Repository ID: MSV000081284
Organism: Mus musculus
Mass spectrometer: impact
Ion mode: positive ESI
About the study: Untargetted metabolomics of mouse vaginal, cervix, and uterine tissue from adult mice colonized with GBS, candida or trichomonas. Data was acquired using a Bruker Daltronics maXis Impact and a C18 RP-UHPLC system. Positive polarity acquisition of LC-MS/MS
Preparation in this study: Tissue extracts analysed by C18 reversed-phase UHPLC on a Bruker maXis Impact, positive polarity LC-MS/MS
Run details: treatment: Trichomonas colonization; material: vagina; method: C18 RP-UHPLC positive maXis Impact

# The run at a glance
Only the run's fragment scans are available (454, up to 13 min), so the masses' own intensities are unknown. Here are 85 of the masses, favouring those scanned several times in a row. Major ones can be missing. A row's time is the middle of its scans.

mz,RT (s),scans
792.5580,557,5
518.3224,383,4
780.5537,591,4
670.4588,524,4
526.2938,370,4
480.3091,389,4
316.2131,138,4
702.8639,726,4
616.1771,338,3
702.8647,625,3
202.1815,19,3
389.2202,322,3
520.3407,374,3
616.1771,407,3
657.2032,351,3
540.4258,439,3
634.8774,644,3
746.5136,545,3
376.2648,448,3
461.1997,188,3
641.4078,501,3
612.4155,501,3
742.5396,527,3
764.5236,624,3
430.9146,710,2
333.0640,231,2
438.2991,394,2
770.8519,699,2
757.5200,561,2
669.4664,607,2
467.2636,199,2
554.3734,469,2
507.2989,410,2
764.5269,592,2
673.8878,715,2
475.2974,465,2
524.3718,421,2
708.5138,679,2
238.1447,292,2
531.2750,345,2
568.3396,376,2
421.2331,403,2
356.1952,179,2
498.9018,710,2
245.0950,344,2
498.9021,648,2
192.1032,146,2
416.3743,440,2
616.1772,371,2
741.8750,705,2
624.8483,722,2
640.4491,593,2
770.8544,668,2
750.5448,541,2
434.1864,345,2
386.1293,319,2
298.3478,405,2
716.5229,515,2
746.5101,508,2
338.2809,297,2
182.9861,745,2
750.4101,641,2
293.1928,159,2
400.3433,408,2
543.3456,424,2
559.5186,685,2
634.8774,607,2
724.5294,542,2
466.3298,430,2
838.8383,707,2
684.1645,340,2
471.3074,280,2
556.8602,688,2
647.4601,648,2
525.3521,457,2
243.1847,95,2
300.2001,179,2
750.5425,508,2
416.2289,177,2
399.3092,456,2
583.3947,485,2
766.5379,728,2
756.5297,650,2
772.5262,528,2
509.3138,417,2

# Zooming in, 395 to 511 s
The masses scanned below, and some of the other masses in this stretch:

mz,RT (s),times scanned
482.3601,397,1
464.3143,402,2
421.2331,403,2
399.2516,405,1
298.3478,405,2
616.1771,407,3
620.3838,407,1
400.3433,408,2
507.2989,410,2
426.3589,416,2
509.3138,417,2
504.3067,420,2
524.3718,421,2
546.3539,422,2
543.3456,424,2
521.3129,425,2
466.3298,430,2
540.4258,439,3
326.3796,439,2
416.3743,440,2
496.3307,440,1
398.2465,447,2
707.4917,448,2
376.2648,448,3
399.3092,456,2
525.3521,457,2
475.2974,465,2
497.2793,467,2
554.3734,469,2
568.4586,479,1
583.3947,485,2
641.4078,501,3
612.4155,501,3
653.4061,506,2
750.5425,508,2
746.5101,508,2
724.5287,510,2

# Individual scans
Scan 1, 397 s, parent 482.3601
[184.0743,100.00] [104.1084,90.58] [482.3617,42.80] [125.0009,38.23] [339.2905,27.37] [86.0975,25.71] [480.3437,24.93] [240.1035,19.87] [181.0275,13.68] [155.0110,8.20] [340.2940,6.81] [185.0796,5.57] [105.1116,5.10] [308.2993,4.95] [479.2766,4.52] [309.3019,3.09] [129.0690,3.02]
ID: Probably LPC O-16:0, C24H52NO6P, as [M+H]+.
Peak assignments:
  86.0975: C5H12N+
  104.1084: C5H14NO+
  125.0009: C2H6O4P+
  155.0110: C3H8O5P+
  181.0275: C5H10O5P+
  184.0743: C5H15NO4P+
  339.2905: C21H39O3+
  482.3617: precursor

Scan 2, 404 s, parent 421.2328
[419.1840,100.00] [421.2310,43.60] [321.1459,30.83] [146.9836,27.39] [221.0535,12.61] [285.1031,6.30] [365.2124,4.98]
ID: Composition C18H39NaO7P+; not identified further.

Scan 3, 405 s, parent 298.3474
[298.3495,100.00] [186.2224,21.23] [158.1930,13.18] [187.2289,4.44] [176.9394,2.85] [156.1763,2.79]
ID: Composition C20H44N+; not identified further. Class: Organonitrogen compounds. This scan alone may not settle the call.
Peak assignments:
  156.1763: C10H22N+
  186.2224: C12H28N+
  298.3495: precursor

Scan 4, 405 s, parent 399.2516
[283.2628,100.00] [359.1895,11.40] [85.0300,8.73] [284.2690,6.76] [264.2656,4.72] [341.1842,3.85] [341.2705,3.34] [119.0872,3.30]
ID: Composition C18H40O7P+; not identified further. This ion alone may not settle the call. Some main peaks are unassigned, so the spectrum may be mixed.

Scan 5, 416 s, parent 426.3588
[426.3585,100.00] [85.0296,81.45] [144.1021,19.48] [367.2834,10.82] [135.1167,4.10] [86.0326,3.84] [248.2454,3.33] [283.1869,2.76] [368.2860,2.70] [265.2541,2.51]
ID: Tentatively the lipid CAR 18:1 (C25H48NO4, [M]+). This scan alone may not settle the call.
Peak assignments:
  85.0296: C4H5O2+
  426.3585: precursor

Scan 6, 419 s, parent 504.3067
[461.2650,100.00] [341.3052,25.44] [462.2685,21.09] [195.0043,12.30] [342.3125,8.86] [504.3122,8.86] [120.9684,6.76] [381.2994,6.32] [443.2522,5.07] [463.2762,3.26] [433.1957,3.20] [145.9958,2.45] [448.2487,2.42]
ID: Composition C23H48NNaO7P+; not identified further. This scan alone may not settle the call.

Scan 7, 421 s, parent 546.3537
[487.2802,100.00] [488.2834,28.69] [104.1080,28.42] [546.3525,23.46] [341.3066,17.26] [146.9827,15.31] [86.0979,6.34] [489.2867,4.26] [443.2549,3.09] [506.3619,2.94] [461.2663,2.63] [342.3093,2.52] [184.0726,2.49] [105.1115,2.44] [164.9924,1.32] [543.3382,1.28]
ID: Tentatively the lipid LPC 18:0 (C26H54NO7P, [M+Na]+).

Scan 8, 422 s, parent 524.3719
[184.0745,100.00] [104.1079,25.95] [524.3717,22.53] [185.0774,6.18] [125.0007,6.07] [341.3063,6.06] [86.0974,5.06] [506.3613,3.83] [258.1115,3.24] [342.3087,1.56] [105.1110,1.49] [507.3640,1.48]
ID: Elutes with scan 7, and together they fit one molecule, C26H54NO7P, as [M+Na]+ there and [M+H]+ here. Lipid: LPC 18:0 (C26H54NO7P, [M+H]+). The spectrum gives chain length, not branching or attachment site.
Peak assignments:
  86.0974: C5H12N+
  104.1079: C5H14NO+
  125.0007: C2H6O4P+
  184.0745: C5H15NO4P+
  341.3063: C21H41O3+
  524.3717: precursor

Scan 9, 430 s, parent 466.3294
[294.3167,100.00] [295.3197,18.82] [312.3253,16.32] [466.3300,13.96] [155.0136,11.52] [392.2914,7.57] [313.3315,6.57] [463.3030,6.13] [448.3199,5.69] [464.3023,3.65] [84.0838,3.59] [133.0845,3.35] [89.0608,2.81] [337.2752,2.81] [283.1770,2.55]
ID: Probably LPE O-18:1, C23H48NO6P, as [M+H]+. This scan alone may not settle the call.
Peak assignments:
  294.3167: C20H40N+
  448.3199: C23H47NO5P+ loss of H2O
  466.3300: precursor

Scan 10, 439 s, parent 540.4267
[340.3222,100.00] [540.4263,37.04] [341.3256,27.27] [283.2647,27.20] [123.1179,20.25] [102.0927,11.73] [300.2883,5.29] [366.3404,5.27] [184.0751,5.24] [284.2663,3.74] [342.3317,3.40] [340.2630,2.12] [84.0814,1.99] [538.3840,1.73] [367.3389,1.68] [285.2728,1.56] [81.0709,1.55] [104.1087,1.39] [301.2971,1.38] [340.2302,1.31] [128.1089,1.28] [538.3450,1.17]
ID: Ion C31H58NO6+, likely [M+H]+ of C31H57NO6; structure open.
Chance of each structure for C31H57NO6 [M+H]+:
  CCCCCCCCCCCCCCCC(=O)OCCN1C(C)(C)CC(OC(=O)CCC(=O)O)CC1(C)C (in silico) (23%)
  something else (77%)
Peak assignments:
  102.0927: C5H12NO+
  123.1179: C9H15+
  283.2647: C18H35O2+
  340.3222: C21H42NO2+
  366.3404: C23H44NO2+
  540.4263: precursor

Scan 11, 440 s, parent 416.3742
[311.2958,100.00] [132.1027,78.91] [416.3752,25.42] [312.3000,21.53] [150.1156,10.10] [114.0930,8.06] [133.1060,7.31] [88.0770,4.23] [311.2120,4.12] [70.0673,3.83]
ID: [M+H]+ of C24H49NO4; a weak lead is CCCCCCCCCCCCCCCCCC(=O)OCCN(CCO)CCO or something close to it.
Peak assignments:
  88.0770: C4H10NO+
  114.0930: C6H12NO+
  132.1027: C6H14NO2+
  311.2958: C20H39O2+
  416.3752: precursor

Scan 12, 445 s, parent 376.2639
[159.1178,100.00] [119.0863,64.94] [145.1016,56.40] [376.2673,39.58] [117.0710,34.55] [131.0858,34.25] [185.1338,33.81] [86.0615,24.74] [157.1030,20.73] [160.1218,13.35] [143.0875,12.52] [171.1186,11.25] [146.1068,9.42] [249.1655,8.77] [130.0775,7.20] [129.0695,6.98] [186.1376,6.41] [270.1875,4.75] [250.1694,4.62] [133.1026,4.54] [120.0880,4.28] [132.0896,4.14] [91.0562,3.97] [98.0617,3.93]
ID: Ion C26H34NO+, likely [M+H]+ of C26H33NO; structure open.
Peak assignments:
  86.0615: C4H8NO+
  117.0710: C9H9+
  119.0863: C9H11+
  131.0858: C10H11+
  133.1026: C10H13+
  143.0875: C11H11+
  145.1016: C11H13+
  157.1030: C12H13+
  159.1178: C12H15+
  171.1186: C13H15+
  185.1338: C14H17+
  249.1655: C19H21+
  270.1875: C18H24NO+
  376.2673: precursor

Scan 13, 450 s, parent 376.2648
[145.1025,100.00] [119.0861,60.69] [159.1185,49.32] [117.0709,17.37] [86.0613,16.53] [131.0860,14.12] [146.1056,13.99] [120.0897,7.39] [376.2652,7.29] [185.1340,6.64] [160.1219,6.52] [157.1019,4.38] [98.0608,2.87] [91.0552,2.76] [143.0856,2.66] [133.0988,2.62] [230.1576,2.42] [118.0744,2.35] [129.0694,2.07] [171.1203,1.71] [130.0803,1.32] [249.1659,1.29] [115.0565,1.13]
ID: Ion C26H34NO+, likely [M+H]+ of C26H33NO; structure open.
Peak assignments:
  86.0613: C4H8NO+
  117.0709: C9H9+
  119.0861: C9H11+
  131.0860: C10H11+
  145.1025: C11H13+
  157.1019: C12H13+
  159.1185: C12H15+
  185.1340: C14H17+
  376.2652: precursor

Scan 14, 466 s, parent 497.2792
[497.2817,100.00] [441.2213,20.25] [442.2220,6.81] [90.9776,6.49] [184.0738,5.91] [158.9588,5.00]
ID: Tentatively Cc1c(C)c(S(=O)(=O)NC(N)=NCCCC(N)C(=O)OC(C)(C)C)c(C)c2c1OC(C)(C)CC2 (C24H40N4O5S, [M+H]+). This scan alone may not settle the call.
Chance of each structure for C24H40N4O5S [M+H]+:
  Cc1c(C)c(S(=O)(=O)NC(N)=NCCCC(N)C(=O)OC(C)(C)C)c(C)c2c1OC(C)(C)CC2 (53%)
  something else (47%)
Peak assignments:
  441.2213: C20H33N4O5S+ loss of C4H8
  497.2817: precursor

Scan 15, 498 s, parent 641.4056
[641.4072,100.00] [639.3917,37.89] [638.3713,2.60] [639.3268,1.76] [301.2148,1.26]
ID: Ion formula probably C36H58NaO8+. This scan alone may not settle the call.

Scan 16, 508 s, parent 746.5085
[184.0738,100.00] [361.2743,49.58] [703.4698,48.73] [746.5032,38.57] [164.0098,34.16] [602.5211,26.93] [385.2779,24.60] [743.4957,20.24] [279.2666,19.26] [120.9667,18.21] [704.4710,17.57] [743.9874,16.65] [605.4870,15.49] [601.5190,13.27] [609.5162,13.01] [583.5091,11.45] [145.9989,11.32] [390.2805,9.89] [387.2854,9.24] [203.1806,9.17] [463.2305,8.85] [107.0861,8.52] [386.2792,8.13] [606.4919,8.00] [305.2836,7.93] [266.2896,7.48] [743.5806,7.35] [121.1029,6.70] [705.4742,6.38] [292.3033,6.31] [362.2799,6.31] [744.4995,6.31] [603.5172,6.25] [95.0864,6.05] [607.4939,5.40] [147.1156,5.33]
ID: Ion formula probably C41H74NNaO7P+.
Peak assignments:
  95.0864: C7H11+
  107.0861: C8H11+
  121.1029: C9H13+
  145.9989: C2H6NNaO3P+
  164.0098: C2H8NNaO4P+
  203.1806: C15H23+
  292.3033: C20H38N+
  305.2836: C19H38NaO+
  361.2743: C21H38NaO3+
  385.2779: C25H37O3+
  583.5091: C37H68NaO3+
  602.5211: C38H68NO4+
  703.4698: C39H69NaO7P+ loss of C2H5N

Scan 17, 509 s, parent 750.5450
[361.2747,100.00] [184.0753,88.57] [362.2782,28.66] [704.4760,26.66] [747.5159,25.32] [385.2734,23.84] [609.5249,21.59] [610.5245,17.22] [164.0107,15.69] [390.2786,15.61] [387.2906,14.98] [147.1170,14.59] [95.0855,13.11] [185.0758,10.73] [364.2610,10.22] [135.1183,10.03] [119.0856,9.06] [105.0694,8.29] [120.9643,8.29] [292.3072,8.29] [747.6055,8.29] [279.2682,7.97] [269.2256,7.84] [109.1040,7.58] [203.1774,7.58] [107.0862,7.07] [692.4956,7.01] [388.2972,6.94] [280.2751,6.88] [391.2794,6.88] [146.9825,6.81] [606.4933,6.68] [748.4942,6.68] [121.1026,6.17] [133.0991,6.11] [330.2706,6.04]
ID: Composition C43H77NO7P+; not identified further. This scan alone may not settle the call.

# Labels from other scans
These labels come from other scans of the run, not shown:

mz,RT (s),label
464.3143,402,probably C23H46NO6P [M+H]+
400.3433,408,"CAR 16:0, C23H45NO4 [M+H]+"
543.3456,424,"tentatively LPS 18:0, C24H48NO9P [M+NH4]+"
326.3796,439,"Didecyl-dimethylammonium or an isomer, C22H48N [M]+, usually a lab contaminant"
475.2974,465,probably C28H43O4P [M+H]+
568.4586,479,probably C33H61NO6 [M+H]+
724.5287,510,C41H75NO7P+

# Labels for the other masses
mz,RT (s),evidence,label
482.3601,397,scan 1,"likely LPC O-16:0, C24H52NO6P [M+H]+"
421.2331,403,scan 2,probably C18H39NaO7P+
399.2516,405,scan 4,probably C18H40O7P+ (the spectrum may be mixed)
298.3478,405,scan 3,probably C20H44N+
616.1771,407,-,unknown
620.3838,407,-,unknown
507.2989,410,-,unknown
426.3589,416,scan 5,"tentatively CAR 18:1, C25H48NO4 [M]+"
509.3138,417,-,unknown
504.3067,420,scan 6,probably C23H48NNaO7P+
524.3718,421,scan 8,"LPC 18:0, C26H54NO7P [M+H]+"
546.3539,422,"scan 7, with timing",probably [M+Na]+ of the molecule that gives 524.3718 (LPC 18:0)
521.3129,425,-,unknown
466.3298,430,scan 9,"likely LPE O-18:1, C23H48NO6P [M+H]+"
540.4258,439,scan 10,probably C31H57NO6 [M+H]+
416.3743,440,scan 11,"tentatively CCCCCCCCCCCCCCCCCC(=O)OCCN(CCO)CCO or an isomer, C24H49NO4 [M+H]+, usually a lab contaminant"
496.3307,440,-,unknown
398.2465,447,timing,probably [M+Na]+ of the molecule that gives 376.2648 (C26H33NO)
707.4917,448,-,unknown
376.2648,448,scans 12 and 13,probably C26H33NO [M+H]+
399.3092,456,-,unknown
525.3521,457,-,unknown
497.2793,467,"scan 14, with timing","tentatively Cc1c(C)c(S(=O)(=O)NC(N)=NCCCC(N)C(=O)OC(C)(C)C)c(C)c2c1OC(C)(C)CC2, C24H40N4O5S [M+H]+, though it may just be [M+Na]+ of the molecule that gives 475.2974 (C28H43O4P)"
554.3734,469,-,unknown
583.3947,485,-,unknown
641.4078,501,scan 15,tentatively C36H58NaO8+
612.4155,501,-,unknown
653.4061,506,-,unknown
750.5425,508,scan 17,probably C43H77NO7P+
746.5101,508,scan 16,tentatively C41H74NNaO7P+

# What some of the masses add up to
- At 421 s, 2 masses probably come from one molecule, LPC 18:0 (C26H54NO7P): 524.3718 [M+H]+ and 546.3539 [M+Na]+.
- At 448 s, 2 masses probably come from one molecule, C26H33NO: 376.2648 [M+H]+ and 398.2465 [M+Na]+.